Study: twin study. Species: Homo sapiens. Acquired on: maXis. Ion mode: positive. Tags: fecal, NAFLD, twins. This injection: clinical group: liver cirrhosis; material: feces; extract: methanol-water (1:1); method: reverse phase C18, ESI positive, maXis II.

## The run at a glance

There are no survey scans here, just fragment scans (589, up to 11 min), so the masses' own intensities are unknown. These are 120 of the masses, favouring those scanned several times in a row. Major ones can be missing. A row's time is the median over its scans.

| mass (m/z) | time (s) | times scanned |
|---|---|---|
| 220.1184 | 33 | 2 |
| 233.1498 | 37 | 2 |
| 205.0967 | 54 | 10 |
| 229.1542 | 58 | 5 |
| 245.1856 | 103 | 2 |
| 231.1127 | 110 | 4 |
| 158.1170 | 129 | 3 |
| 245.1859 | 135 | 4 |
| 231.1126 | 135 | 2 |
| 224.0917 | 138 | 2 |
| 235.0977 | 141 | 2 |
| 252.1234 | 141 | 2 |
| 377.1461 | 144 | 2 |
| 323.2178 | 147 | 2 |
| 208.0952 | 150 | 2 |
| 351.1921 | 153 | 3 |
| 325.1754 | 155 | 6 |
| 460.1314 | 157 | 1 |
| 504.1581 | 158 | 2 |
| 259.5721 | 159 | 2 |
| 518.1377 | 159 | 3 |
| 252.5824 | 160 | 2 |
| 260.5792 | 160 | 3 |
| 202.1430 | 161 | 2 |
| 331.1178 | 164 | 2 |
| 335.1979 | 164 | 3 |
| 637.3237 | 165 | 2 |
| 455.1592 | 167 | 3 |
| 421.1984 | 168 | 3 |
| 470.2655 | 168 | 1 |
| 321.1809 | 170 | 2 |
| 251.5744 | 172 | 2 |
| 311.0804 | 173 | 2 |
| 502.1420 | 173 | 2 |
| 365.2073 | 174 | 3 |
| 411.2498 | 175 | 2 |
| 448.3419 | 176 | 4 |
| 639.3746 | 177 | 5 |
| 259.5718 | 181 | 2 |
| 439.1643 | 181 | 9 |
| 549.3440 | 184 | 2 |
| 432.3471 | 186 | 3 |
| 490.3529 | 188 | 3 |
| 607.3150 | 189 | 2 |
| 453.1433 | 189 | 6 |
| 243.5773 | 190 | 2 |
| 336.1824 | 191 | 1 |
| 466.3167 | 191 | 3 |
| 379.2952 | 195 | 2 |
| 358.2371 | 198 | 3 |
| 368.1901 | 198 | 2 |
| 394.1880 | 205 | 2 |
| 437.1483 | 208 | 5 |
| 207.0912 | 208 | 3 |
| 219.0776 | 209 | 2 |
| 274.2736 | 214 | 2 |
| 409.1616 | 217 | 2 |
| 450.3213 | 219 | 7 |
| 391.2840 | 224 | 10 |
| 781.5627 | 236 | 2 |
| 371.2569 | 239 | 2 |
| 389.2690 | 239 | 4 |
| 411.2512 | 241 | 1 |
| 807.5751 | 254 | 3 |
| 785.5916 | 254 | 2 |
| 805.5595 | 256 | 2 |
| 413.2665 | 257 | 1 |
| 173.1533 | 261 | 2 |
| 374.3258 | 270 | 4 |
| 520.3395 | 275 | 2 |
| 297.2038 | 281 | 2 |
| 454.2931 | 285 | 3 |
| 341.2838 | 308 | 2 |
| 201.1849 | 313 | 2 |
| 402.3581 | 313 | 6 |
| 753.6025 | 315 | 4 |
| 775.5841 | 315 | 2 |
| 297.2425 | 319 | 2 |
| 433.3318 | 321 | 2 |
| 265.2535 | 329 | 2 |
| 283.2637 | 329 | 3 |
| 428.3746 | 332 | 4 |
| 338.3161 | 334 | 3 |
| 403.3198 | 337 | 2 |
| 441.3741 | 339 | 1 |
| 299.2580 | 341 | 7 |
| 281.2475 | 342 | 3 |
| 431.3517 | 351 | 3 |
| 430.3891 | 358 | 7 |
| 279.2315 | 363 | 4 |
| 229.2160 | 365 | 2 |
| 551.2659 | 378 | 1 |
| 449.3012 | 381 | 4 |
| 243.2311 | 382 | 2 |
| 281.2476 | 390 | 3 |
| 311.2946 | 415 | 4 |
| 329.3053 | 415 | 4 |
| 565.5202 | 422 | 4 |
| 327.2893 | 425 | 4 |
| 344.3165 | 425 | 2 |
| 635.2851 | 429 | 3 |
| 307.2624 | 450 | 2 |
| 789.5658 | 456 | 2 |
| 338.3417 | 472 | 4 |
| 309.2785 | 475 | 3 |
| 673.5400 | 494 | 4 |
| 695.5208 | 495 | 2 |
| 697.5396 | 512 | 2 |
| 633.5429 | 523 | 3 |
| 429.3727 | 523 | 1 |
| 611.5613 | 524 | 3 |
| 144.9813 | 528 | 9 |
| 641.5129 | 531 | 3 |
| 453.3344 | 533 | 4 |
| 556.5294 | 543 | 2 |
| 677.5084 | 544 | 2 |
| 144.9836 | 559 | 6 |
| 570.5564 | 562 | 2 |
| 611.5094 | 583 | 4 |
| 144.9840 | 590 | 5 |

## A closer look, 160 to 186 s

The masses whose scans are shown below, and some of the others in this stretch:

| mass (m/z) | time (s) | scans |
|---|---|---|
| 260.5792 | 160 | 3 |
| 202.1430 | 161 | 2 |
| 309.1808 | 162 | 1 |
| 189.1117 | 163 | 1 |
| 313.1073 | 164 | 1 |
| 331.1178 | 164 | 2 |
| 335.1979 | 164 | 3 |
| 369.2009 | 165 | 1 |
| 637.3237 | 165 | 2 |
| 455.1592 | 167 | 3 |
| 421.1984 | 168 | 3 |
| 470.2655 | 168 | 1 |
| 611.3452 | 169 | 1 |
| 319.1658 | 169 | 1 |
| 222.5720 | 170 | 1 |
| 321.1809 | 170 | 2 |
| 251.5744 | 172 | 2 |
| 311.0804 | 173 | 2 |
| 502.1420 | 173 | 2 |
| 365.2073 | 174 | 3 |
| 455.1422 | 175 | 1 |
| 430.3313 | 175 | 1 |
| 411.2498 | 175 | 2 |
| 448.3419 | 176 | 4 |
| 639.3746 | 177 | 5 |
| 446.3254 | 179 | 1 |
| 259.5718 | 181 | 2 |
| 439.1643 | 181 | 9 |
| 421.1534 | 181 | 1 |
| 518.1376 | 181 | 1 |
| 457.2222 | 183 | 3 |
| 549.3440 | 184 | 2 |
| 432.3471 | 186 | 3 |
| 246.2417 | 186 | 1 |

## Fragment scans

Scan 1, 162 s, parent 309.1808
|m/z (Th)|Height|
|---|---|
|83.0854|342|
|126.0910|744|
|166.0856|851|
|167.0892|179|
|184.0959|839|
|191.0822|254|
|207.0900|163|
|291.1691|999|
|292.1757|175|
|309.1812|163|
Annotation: Composition C16H25N2O4+; not identified further. (p = 0.90).
Peaks:
m/z 309.1812 C16H25N2O4+ precursor
m/z 292.1757 C16H24N2O3+•
m/z 291.1691 C16H23N2O3+ (loss of H2O)
m/z 207.0900 C14H11N2+
m/z 184.0959 C9H14NO3+
m/z 166.0856 C9H12NO2+
m/z 126.0910 C7H12NO+
m/z 83.0854 C6H11+

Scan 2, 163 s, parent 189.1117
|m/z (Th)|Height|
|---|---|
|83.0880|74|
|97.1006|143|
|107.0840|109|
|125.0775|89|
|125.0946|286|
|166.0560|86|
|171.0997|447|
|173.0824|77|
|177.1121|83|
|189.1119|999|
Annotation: Likely formula C9H16O4 ([M+H]+, ion C9H17O4+).

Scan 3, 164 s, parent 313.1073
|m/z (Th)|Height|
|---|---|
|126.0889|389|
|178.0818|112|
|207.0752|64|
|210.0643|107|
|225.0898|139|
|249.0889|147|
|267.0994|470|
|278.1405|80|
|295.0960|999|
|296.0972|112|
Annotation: Likely formula C18H16O5 ([M+H]+, ion C18H17O5+). (p = 0.80).
Peaks:
m/z 295.0960 C18H15O4+ (loss of H2O)
m/z 267.0994 C17H15O3+ (loss of CH2O2)
m/z 249.0889 C17H13O2+ (loss of CH2O2 + H2O)
m/z 225.0898 C15H13O2+ (loss of C3H4O3)

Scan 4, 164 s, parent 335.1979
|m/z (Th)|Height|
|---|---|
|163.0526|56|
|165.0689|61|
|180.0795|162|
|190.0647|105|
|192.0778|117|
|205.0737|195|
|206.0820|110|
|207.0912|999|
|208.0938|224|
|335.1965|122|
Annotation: Likely formula C19H22N6 ([M+H]+, ion C19H23N6+). This scan alone may not settle the call. (p = 0.75).
Peaks:
m/z 335.1965 C19H23N6+ precursor
m/z 207.0912 C14H11N2+
m/z 206.0820 C14H10N2+•
m/z 190.0647 C14H8N+
m/z 180.0795 C13H10N+
m/z 165.0689 C13H9+
m/z 163.0526 C13H7+
Candidates for C19H22N6 [M+H]+, with the chance of each:
16% CCCCC(N)=NCc1ccc(-c2ccccc2-c2nn[nH]n2)cc1
11% CN1CCN(Cc2ccc(-c3ccccc3-c3nn[nH]n3)cc2)CC1
73% other

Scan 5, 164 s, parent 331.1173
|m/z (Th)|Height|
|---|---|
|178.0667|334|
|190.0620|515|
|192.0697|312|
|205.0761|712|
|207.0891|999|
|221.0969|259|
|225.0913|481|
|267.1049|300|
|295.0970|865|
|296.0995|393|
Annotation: Best ion formula, uncertain: C18H19O6+. This scan alone may not settle the call. Some main peaks are unassigned, so the spectrum may be mixed.

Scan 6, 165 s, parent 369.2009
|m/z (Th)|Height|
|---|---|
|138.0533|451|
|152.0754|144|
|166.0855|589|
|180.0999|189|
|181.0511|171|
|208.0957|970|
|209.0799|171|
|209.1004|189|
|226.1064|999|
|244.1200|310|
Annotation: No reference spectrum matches. Formula: undetermined.

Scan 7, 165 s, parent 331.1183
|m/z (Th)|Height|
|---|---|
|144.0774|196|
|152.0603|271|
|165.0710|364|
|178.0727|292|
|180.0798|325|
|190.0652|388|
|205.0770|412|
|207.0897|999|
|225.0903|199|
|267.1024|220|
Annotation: Best ion formula, uncertain: C18H19O6+. This scan alone may not settle the call. Some main peaks are unassigned, so the spectrum may be mixed.

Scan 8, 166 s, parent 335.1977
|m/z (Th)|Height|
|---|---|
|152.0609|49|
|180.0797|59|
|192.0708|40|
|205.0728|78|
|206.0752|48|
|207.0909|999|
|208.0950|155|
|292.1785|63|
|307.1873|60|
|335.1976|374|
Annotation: [M+H]+ of C19H22N6, probably CN1CCN(Cc2ccc(-c3ccccc3-c3nn[nH]n3)cc2)CC1. (p = 0.70). Likely class: Benzene and substituted derivatives. This scan alone may not settle the call.
Peaks:
m/z 335.1976 C19H23N6+ precursor
m/z 207.0909 C14H11N2+
m/z 180.0797 C13H10N+
Candidates for C19H22N6 [M+H]+, with the chance of each:
70% CN1CCN(Cc2ccc(-c3ccccc3-c3nn[nH]n3)cc2)CC1
3% CCCCC(N)=NCc1ccc(-c2ccccc2-c2nn[nH]n2)cc1
27% other

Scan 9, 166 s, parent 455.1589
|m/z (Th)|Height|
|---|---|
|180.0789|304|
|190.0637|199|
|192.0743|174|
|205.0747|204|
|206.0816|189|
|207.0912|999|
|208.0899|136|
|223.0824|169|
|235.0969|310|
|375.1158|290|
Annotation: Best ion formula, uncertain: C22H24ClN6O3+. (p = 0.56).
Peaks:
m/z 235.0969 C14H11N4+
m/z 207.0912 C14H11N2+
m/z 206.0816 C11H12NO3+
m/z 205.0747 C14H9N2+
m/z 192.0743 C7H8N6O+•
m/z 190.0637 C14H8N+
m/z 180.0789 C7H15ClNO2+

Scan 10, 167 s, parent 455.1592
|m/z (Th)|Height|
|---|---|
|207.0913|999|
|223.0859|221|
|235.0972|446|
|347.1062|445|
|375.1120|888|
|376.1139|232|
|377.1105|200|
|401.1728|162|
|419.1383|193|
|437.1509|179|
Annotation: Likely formula C22H23ClN6O3 ([M+H]+, ion C22H24ClN6O3+). (p = 0.82). Likely class: Azoles.
Peaks:
m/z 419.1383 C22H20ClN6O+ (loss of 2 H2O)
m/z 401.1728 C22H21N6O2+
m/z 377.1105 C16H18ClN6O3+ (loss of C6H6)
m/z 347.1062 C20H16ClN4+
m/z 235.0972 C14H11N4+
m/z 223.0859 C14H11N2O+
m/z 207.0913 C14H11N2+
Candidates for C22H23ClN6O3 [M+H]+, with the chance of each:
17% CC(O)CC(O)c1nc(Cl)c(CO)n1Cc1ccc(-c2ccccc2-c2nn[nH]n2)cc1 (in silico)
83% other

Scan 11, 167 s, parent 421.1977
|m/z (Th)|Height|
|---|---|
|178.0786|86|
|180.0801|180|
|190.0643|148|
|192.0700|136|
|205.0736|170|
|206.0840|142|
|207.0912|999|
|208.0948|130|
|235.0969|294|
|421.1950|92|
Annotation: Likely formula C22H24N6O3 ([M+H]+, ion C22H25N6O3+). (p = 0.71).
Peaks:
m/z 421.1950 C22H25N6O3+ precursor
m/z 235.0969 C14H11N4+
m/z 207.0912 C14H11N2+
m/z 206.0840 C14H10N2+•
m/z 205.0736 C11H11NO3+•
m/z 190.0643 C14H8N+
m/z 180.0801 C13H10N+

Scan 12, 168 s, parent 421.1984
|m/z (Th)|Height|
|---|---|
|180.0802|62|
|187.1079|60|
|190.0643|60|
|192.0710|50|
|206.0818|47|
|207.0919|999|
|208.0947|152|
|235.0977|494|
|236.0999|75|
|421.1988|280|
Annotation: Likely formula C22H24N6O3 ([M+H]+, ion C22H25N6O3+). (p = 0.72).
Peaks:
m/z 421.1988 C22H25N6O3+ precursor
m/z 235.0977 C14H11N4+
m/z 207.0919 C14H11N2+
m/z 190.0643 C14H8N+
m/z 187.1079 C8H15N2O3+
m/z 180.0802 C13H10N+

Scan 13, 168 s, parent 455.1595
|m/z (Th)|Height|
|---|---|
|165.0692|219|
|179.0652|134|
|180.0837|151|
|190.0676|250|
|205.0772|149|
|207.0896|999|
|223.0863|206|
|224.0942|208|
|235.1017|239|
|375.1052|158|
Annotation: Best ion formula, uncertain: C22H24ClN6O3+. (p = 0.58).
Peaks:
m/z 224.0942 C11H15ClN3+
m/z 205.0772 C13H14Cl+
m/z 165.0692 C13H9+

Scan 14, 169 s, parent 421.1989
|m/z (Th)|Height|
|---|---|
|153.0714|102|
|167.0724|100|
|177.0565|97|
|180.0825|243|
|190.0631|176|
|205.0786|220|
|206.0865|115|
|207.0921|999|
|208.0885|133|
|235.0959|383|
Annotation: Best ion formula, uncertain: C22H25N6O3+. This scan alone may not settle the call. (p = 0.71).
Peaks:
m/z 235.0959 C14H11N4+
m/z 208.0885 C15H12O+•
m/z 207.0921 C14H11N2+
m/z 167.0724 C12H9N+•

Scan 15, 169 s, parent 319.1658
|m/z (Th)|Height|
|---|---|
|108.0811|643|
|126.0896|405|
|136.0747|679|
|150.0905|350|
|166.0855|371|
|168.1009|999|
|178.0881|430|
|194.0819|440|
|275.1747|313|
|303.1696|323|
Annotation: Best ion formula, uncertain: C17H23N2O4+. (p = 0.72).
Peaks:
m/z 275.1747 C16H23N2O2+ (loss of CO2)
m/z 168.1009 C9H14NO2+
m/z 166.0855 C9H12NO2+
m/z 150.0905 C9H12NO+
m/z 136.0747 C8H10NO+
m/z 108.0811 C7H10N+

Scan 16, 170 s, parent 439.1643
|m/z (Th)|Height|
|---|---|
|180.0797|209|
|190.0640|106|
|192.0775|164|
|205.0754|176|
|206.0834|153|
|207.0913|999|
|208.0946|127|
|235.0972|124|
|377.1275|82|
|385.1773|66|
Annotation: Tentatively CC(O)CCc1nc(Cl)c(CO)n1Cc1ccc(-c2ccccc2-c2nn[nH]n2)cc1 or a related isomer (C22H23ClN6O2, [M+H]+). (p = 0.52).
Peaks:
m/z 385.1773 C22H21N6O+
m/z 377.1275 C20H18ClN6+ (loss of C2H6O2)
m/z 235.0972 C14H11N4+
m/z 207.0913 C14H11N2+
m/z 206.0834 C14H10N2+•
m/z 205.0754 C14H9N2+
m/z 192.0775 C8H15ClNO2+
m/z 190.0640 C14H8N+
m/z 180.0797 C13H10N+
Candidates for C22H23ClN6O2 [M+H]+, with the chance of each:
41% CC(O)CCc1nc(Cl)c(CO)n1Cc1ccc(-c2ccccc2-c2nn[nH]n2)cc1
6% CCCC(O)c1nc(Cl)c(CO)n1Cc1ccc(-c2ccccc2-c2nn[nH]n2)cc1
53% other

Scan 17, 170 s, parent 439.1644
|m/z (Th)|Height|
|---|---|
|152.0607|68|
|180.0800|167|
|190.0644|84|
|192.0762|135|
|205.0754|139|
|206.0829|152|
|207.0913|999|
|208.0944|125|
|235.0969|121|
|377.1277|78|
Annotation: Tentatively CC(O)CCc1nc(Cl)c(CO)n1Cc1ccc(-c2ccccc2-c2nn[nH]n2)cc1 or a related isomer (C22H23ClN6O2, [M+H]+). (p = 0.52).
Peaks:
m/z 235.0969 C14H11N4+
m/z 207.0913 C14H11N2+
m/z 206.0829 C14H10N2+•
m/z 205.0754 C14H9N2+
m/z 192.0762 C9H10N3O2+
m/z 190.0644 C14H8N+
m/z 180.0800 C13H10N+
Candidates for C22H23ClN6O2 [M+H]+, with the chance of each:
41% CC(O)CCc1nc(Cl)c(CO)n1Cc1ccc(-c2ccccc2-c2nn[nH]n2)cc1
6% CCCC(O)c1nc(Cl)c(CO)n1Cc1ccc(-c2ccccc2-c2nn[nH]n2)cc1
53% other

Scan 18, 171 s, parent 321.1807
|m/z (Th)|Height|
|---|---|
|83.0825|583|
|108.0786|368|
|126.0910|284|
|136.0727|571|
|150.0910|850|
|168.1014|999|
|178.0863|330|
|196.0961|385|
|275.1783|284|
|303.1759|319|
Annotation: Best ion formula, uncertain: C17H25N2O4+. (p = 0.56).
Peaks:
m/z 196.0961 C10H14NO3+
m/z 178.0863 C10H12NO2+
m/z 168.1014 C9H14NO2+
m/z 150.0910 C9H12NO+
m/z 126.0910 C7H12NO+

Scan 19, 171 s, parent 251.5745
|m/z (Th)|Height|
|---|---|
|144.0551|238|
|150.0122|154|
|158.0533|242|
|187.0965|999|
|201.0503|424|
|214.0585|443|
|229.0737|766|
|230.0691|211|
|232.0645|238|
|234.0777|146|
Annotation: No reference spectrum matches. Formula: undetermined.

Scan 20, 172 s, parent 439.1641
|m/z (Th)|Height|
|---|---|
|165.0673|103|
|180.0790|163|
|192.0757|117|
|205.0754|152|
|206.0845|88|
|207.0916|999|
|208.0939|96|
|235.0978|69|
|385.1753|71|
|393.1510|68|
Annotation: Tentatively CC(O)CCc1nc(Cl)c(CO)n1Cc1ccc(-c2ccccc2-c2nn[nH]n2)cc1 or a related isomer (C22H23ClN6O2, [M+H]+). (p = 0.52).
Peaks:
m/z 385.1753 C22H21N6O+
m/z 205.0754 C14H9N2+
m/z 192.0757 C9H10N3O2+
m/z 165.0673 C7H14ClO2+
Candidates for C22H23ClN6O2 [M+H]+, with the chance of each:
41% CC(O)CCc1nc(Cl)c(CO)n1Cc1ccc(-c2ccccc2-c2nn[nH]n2)cc1
6% CCCC(O)c1nc(Cl)c(CO)n1Cc1ccc(-c2ccccc2-c2nn[nH]n2)cc1
53% other

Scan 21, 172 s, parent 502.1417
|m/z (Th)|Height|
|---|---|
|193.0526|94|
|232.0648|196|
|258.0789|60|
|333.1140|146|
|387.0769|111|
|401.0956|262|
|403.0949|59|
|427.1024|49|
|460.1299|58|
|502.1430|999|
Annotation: Likely formula C22H24ClN7O3S ([M+H]+, ion C22H25ClN7O3S+). (p = 0.74). Likely class: Diazinanes.
Peaks:
m/z 502.1430 C22H25ClN7O3S+ precursor
m/z 460.1299 C20H23ClN7O2S+ (loss of C2H2O)
m/z 387.0769 C17H16ClN6OS+
Candidates for C22H24ClN7O3S [M+H]+, with the chance of each:
39% Cc1nc(Nc2ncc(C(=O)Nc3c(C)cccc3Cl)s2)cc(N2CCN(CC(=O)O)CC2)n1
6% Cc1nc(Nc2ncc(C(=O)Nc3c(C)cccc3Cl)s2)cc(N2C=C[N+]([O-])(CCO)CC2)n1 (in silico)
55% other

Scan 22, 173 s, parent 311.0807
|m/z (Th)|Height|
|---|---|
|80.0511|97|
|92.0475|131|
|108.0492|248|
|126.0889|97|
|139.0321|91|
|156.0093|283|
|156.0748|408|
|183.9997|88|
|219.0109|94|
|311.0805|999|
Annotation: Composition C12H15N4O4S+; not identified further.

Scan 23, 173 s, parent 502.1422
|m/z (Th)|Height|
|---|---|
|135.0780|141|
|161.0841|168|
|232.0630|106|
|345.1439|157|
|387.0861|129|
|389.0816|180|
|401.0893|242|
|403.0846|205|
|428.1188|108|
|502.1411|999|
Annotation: Best ion formula, uncertain: C22H25ClN7O3S+. This scan alone may not settle the call. (p = 0.72).
Peaks:
m/z 502.1411 C22H25ClN7O3S+ precursor
m/z 401.0893 C21H14ClN6O+
m/z 389.0816 C18H18ClN4O2S+
m/z 135.0780 C7H9N3+•
Candidates for C22H24ClN7O3S [M+H]+, with the chance of each:
25% Cc1nc(Nc2ncc(C(=O)Nc3c(C)cccc3Cl)s2)cc(N2CCN(CC(=O)O)CC2)n1
4% Cc1nc(Nc2ncc(C(=O)Nc3c(C)cccc3Cl)s2)cc(N2C=C[N+]([O-])(CCO)CC2)n1 (in silico)
71% other

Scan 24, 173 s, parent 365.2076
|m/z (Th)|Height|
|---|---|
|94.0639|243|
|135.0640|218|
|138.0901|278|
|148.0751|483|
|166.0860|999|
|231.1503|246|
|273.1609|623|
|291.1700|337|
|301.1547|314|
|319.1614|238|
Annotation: Best ion formula, uncertain: C19H29N2O5+. (p = 0.75).
Peaks:
m/z 301.1547 C17H21N2O3+
m/z 291.1700 C16H23N2O3+ (loss of C3H6O2)
m/z 166.0860 C9H12NO2+
m/z 148.0751 C9H10NO+
m/z 138.0901 C8H12NO+
m/z 135.0640 C5H11O4+
m/z 94.0639 C6H8N+

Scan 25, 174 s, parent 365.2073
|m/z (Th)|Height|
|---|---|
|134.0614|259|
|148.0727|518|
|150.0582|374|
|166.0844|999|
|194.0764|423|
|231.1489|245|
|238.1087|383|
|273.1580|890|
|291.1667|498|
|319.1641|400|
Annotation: Best ion formula, uncertain: C19H29N2O5+. This scan alone may not settle the call.

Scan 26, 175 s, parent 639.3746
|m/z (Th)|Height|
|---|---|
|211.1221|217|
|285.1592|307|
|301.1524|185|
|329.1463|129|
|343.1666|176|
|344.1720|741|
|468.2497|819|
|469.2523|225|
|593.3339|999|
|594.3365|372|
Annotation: Likely formula C35H50N4O7 ([M+H]+, ion C35H51N4O7+). (p = 0.87). Likely class: Tetrapyrroles and derivatives. This scan alone may not settle the call.
Peaks:
m/z 593.3339 C33H45N4O6+ (loss of C2H6O)
m/z 468.2497 C26H34N3O5+
m/z 344.1720 C19H24N2O4+•
m/z 301.1524 C17H21N2O3+
m/z 285.1592 C17H21N2O2+
m/z 211.1221 C14H15N2+

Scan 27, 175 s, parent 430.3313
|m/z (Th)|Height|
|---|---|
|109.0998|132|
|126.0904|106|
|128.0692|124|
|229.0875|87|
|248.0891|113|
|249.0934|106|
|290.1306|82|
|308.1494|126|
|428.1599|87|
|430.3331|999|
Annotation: Best ion formula, uncertain: C27H44NO3+.

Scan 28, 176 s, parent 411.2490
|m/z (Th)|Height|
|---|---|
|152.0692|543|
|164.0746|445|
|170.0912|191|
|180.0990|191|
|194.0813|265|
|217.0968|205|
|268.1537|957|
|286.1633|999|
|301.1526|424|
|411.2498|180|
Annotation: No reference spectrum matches. Formula candidates: C21H35N2O6+ 0.27. Small ions: 170.0912 C7H12N3O2+.

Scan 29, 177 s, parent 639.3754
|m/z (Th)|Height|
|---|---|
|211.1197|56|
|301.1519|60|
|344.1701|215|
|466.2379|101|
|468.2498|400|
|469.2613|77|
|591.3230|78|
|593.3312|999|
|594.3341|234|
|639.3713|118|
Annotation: Likely formula C35H50N4O7 ([M+H]+, ion C35H51N4O7+). (p = 0.75).
Peaks:
m/z 639.3713 C35H51N4O7+ precursor
m/z 593.3312 C33H45N4O6+ (loss of C2H6O)
m/z 469.2613 C22H37N4O7+
m/z 468.2498 C26H34N3O5+
m/z 466.2379 C22H34N4O7+•
m/z 344.1701 C16H26NO7+
m/z 301.1519 C17H21N2O3+

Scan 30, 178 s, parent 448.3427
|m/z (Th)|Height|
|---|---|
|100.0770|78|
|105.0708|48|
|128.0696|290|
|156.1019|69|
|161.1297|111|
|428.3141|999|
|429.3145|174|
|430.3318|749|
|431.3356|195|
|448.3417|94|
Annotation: Composition C27H46NO4+; not identified further.

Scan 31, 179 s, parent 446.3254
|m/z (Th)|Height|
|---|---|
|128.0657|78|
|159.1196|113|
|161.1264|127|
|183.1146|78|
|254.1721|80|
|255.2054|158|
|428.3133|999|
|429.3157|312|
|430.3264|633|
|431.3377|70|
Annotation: Composition C27H44NO4+; not identified further. This scan alone may not settle the call. Some main peaks are unassigned, so the spectrum may be mixed.

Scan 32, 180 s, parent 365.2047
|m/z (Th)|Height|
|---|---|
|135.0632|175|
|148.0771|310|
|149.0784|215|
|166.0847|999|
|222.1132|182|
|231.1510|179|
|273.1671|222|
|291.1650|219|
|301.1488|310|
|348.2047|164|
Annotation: Best ion formula, uncertain: C19H29N2O5+. This scan alone may not settle the call.

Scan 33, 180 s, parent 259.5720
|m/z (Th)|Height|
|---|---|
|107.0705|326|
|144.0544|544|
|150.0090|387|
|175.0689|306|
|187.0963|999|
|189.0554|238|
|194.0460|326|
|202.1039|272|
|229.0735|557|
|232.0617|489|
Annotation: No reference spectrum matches. Formula: undetermined.

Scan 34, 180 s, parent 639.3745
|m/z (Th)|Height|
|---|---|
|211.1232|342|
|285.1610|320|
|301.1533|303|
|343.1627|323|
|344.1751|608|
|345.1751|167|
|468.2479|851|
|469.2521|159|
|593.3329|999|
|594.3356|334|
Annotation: Likely formula C35H50N4O7 ([M+H]+, ion C35H51N4O7+). This scan alone may not settle the call. (p = 0.72).
Peaks:
m/z 593.3329 C33H45N4O6+ (loss of C2H6O)
m/z 468.2479 C26H34N3O5+
m/z 345.1751 C14H25N4O6+
m/z 344.1751 C22H22N3O+
m/z 343.1627 C19H23N2O4+
m/z 301.1533 C17H21N2O3+
m/z 285.1610 C22H21+
m/z 211.1232 C14H15N2+

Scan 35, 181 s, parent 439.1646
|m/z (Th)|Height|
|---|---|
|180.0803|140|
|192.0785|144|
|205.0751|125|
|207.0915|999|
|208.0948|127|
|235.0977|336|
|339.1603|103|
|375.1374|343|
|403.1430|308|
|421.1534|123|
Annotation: Likely formula C22H23ClN6O2 ([M+H]+, ion C22H24ClN6O2+). (p = 0.96). Likely class: Azoles.
Peaks:
m/z 421.1534 C22H22ClN6O+ (loss of H2O)
m/z 403.1430 C22H20ClN6+ (loss of 2 H2O)
m/z 205.0751 C14H9N2+
m/z 192.0785 C8H15ClNO2+
m/z 180.0803 C13H10N+
Candidates for C22H23ClN6O2 [M+H]+, with the chance of each:
19% CC(O)CCc1nc(Cl)c(CO)n1Cc1ccc(-c2ccccc2-c2nn[nH]n2)cc1
15% CCCC(O)c1nc(Cl)c(CO)n1Cc1ccc(-c2ccccc2-c2nn[nH]n2)cc1
66% other

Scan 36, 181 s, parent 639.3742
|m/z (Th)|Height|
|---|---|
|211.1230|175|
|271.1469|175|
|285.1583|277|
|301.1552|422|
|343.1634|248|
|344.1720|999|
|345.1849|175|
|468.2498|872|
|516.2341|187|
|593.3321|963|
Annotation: Likely formula C35H50N4O7 ([M+H]+, ion C35H51N4O7+). This scan alone may not settle the call. (p = 0.85).
Peaks:
m/z 593.3321 C33H45N4O6+ (loss of C2H6O)
m/z 468.2498 C26H34N3O5+
m/z 345.1849 C24H25O2+
m/z 344.1720 C19H24N2O4+•
m/z 343.1634 C19H23N2O4+
m/z 301.1552 C17H21N2O3+
m/z 285.1583 C17H21N2O2+
m/z 271.1469 C21H19+
m/z 211.1230 C14H15N2+

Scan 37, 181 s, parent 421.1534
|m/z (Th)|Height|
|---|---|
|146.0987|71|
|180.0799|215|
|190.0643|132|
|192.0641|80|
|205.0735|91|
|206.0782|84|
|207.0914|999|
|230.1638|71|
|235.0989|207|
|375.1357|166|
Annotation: Comes out with scan 16, and together they fit one molecule, C22H23ClN6O2, as [M+H]+ there and [M+H-H2O]+ here. Without that clue: Losartan Carboxaldehyde, CCCCc1nc(Cl)c(C=O)n1Cc1ccc(-c2ccccc2-c2nn[nH]n2)cc1; C22H21ClN6O, [M+H]+. No standard was run. (p = 0.94).
Peaks:
m/z 235.0989 C13H16ClN2+
m/z 207.0914 C14H11N2+
m/z 192.0641 C5H11ClN5O+
m/z 190.0643 C14H8N+
m/z 180.0799 C13H10N+
Candidates for C22H21ClN6O [M+H]+, with the chance of each:
94% Losartan Carboxaldehyde, CCCCc1nc(Cl)c(C=O)n1Cc1ccc(-c2ccccc2-c2nn[nH]n2)cc1
6% other

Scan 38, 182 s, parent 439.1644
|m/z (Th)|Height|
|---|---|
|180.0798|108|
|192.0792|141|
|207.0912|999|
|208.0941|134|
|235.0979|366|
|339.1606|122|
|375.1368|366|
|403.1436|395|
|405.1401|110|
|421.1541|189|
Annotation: Likely formula C22H23ClN6O2 ([M+H]+, ion C22H24ClN6O2+). (p = 0.96). Likely class: Azoles.
Peaks:
m/z 421.1541 C22H22ClN6O+ (loss of H2O)
m/z 403.1436 C22H20ClN6+ (loss of 2 H2O)
m/z 207.0912 C14H11N2+
m/z 192.0792 C14H10N+
m/z 180.0798 C13H10N+
Candidates for C22H23ClN6O2 [M+H]+, with the chance of each:
19% CC(O)CCc1nc(Cl)c(CO)n1Cc1ccc(-c2ccccc2-c2nn[nH]n2)cc1
15% CCCC(O)c1nc(Cl)c(CO)n1Cc1ccc(-c2ccccc2-c2nn[nH]n2)cc1
66% other

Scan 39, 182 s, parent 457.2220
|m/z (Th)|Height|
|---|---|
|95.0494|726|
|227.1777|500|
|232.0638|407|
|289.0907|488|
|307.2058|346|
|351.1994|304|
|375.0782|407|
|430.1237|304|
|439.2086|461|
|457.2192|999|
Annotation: Best ion formula, uncertain: C26H33O7+. This scan alone may not settle the call.

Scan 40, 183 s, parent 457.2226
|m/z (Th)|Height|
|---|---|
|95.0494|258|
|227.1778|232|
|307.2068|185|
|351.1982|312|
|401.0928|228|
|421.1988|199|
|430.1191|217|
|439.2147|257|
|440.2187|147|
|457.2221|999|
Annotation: Best ion formula, uncertain: C26H33O7+.

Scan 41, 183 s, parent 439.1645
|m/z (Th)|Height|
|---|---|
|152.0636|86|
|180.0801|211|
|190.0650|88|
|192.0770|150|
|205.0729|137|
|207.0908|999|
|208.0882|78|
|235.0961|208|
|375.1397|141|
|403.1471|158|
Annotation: Likely formula C22H23ClN6O2 ([M+H]+, ion C22H24ClN6O2+). (p = 0.91). Likely class: Azoles.
Peaks:
m/z 208.0882 C12H15ClN+
m/z 207.0908 C14H11N2+
m/z 205.0729 C8H14ClN2O2+
m/z 190.0650 C14H8N+
m/z 180.0801 C13H10N+
Candidates for C22H23ClN6O2 [M+H]+, with the chance of each:
19% CC(O)CCc1nc(Cl)c(CO)n1Cc1ccc(-c2ccccc2-c2nn[nH]n2)cc1
15% CCCC(O)c1nc(Cl)c(CO)n1Cc1ccc(-c2ccccc2-c2nn[nH]n2)cc1
66% other

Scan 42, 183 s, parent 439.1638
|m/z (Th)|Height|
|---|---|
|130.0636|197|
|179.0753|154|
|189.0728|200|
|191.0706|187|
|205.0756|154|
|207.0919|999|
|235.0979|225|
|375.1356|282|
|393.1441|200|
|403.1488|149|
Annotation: Likely formula C22H23ClN6O2 ([M+H]+, ion C22H24ClN6O2+). (p = 0.74).
Peaks:
m/z 205.0756 C14H9N2+
m/z 130.0636 C9H8N+
Candidates for C22H23ClN6O2 [M+H]+, with the chance of each:
35% CCCC(O)c1nc(Cl)c(CO)n1Cc1ccc(-c2ccccc2-c2nn[nH]n2)cc1
11% CCCCc1nc(Cl)c(C(O)O)n1Cc1ccc(-c2ccccc2-c2nn[nH]n2)cc1
9% CC(O)CCc1nc(Cl)c(CO)n1Cc1ccc(-c2ccccc2-c2nn[nH]n2)cc1
5% CCC(O)Cc1nc(Cl)c(CO)n1Cc1ccc(-c2ccccc2-c2nn[nH]n2)cc1
5% CCCCC1=NC(Cl)C(C(=O)O)N1Cc1ccc(-c2ccccc2-c2nn[nH]n2)cc1
35% other

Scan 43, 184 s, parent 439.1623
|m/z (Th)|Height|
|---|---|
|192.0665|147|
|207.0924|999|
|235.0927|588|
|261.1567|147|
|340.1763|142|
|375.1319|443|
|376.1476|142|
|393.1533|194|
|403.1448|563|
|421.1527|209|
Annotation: Likely formula C22H23ClN6O2 ([M+H]+, ion C22H24ClN6O2+). (p = 0.74).
Peaks:
m/z 421.1527 C22H22ClN6O+ (loss of H2O)
m/z 375.1319 C17H20ClN6O2+ (loss of C5H4)
m/z 340.1763 C18H22N5O2+ (loss of C4H2ClN)
m/z 235.0927 C9H11N6O2+
m/z 207.0924 C13H16Cl+

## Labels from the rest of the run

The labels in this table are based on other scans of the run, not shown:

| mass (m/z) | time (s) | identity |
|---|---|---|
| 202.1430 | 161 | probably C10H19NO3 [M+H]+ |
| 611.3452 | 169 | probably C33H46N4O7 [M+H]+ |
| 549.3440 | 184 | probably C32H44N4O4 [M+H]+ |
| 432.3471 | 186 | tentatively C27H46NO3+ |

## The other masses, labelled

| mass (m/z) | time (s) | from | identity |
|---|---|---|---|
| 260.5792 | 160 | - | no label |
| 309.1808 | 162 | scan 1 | C16H25N2O4+ |
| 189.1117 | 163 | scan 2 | probably C9H16O4 [M+H]+ |
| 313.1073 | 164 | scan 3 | probably C18H16O5 [M+H]+ |
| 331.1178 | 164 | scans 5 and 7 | tentatively C18H19O6+ (the spectrum may be mixed) |
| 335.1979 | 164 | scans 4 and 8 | likely CN1CCN(Cc2ccc(-c3ccccc3-c3nn[nH]n3)cc2)CC1, C19H22N6 [M+H]+ |
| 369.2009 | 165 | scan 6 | no label |
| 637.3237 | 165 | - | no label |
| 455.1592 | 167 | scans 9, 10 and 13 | probably C22H23ClN6O3 [M+H]+ |
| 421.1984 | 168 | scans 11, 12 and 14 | probably C22H24N6O3 [M+H]+ |
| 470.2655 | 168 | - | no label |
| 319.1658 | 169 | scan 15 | tentatively C17H23N2O4+ |
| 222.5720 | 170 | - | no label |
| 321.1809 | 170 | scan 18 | tentatively C17H25N2O4+ |
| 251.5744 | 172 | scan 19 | no label |
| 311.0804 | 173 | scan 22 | probably C12H15N4O4S+ |
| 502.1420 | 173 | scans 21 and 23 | probably C22H24ClN7O3S [M+H]+ |
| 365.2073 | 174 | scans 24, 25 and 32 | tentatively C19H29N2O5+ |
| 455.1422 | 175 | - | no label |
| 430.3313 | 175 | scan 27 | tentatively C27H44NO3+ |
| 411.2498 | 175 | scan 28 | no label |
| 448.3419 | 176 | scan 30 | probably C27H46NO4+ |
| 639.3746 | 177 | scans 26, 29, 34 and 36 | probably C35H50N4O7 [M+H]+ |
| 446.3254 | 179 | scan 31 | probably C27H44NO4+ (the spectrum may be mixed) |
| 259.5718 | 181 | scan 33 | no label |
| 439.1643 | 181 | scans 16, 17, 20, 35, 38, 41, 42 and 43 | tentatively CC(O)CCc1nc(Cl)c(CO)n1Cc1ccc(-c2ccccc2-c2nn[nH]n2)cc1 or an isomer, C22H23ClN6O2 [M+H]+ |
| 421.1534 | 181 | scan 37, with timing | Losartan Carboxaldehyde, C22H21ClN6O [M+H]+, though it may just be [M+H-H2O]+ of the molecule that gives 439.1643 (C22H23ClN6O2) |
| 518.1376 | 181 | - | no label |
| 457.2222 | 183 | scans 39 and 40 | tentatively C26H33O7+ |
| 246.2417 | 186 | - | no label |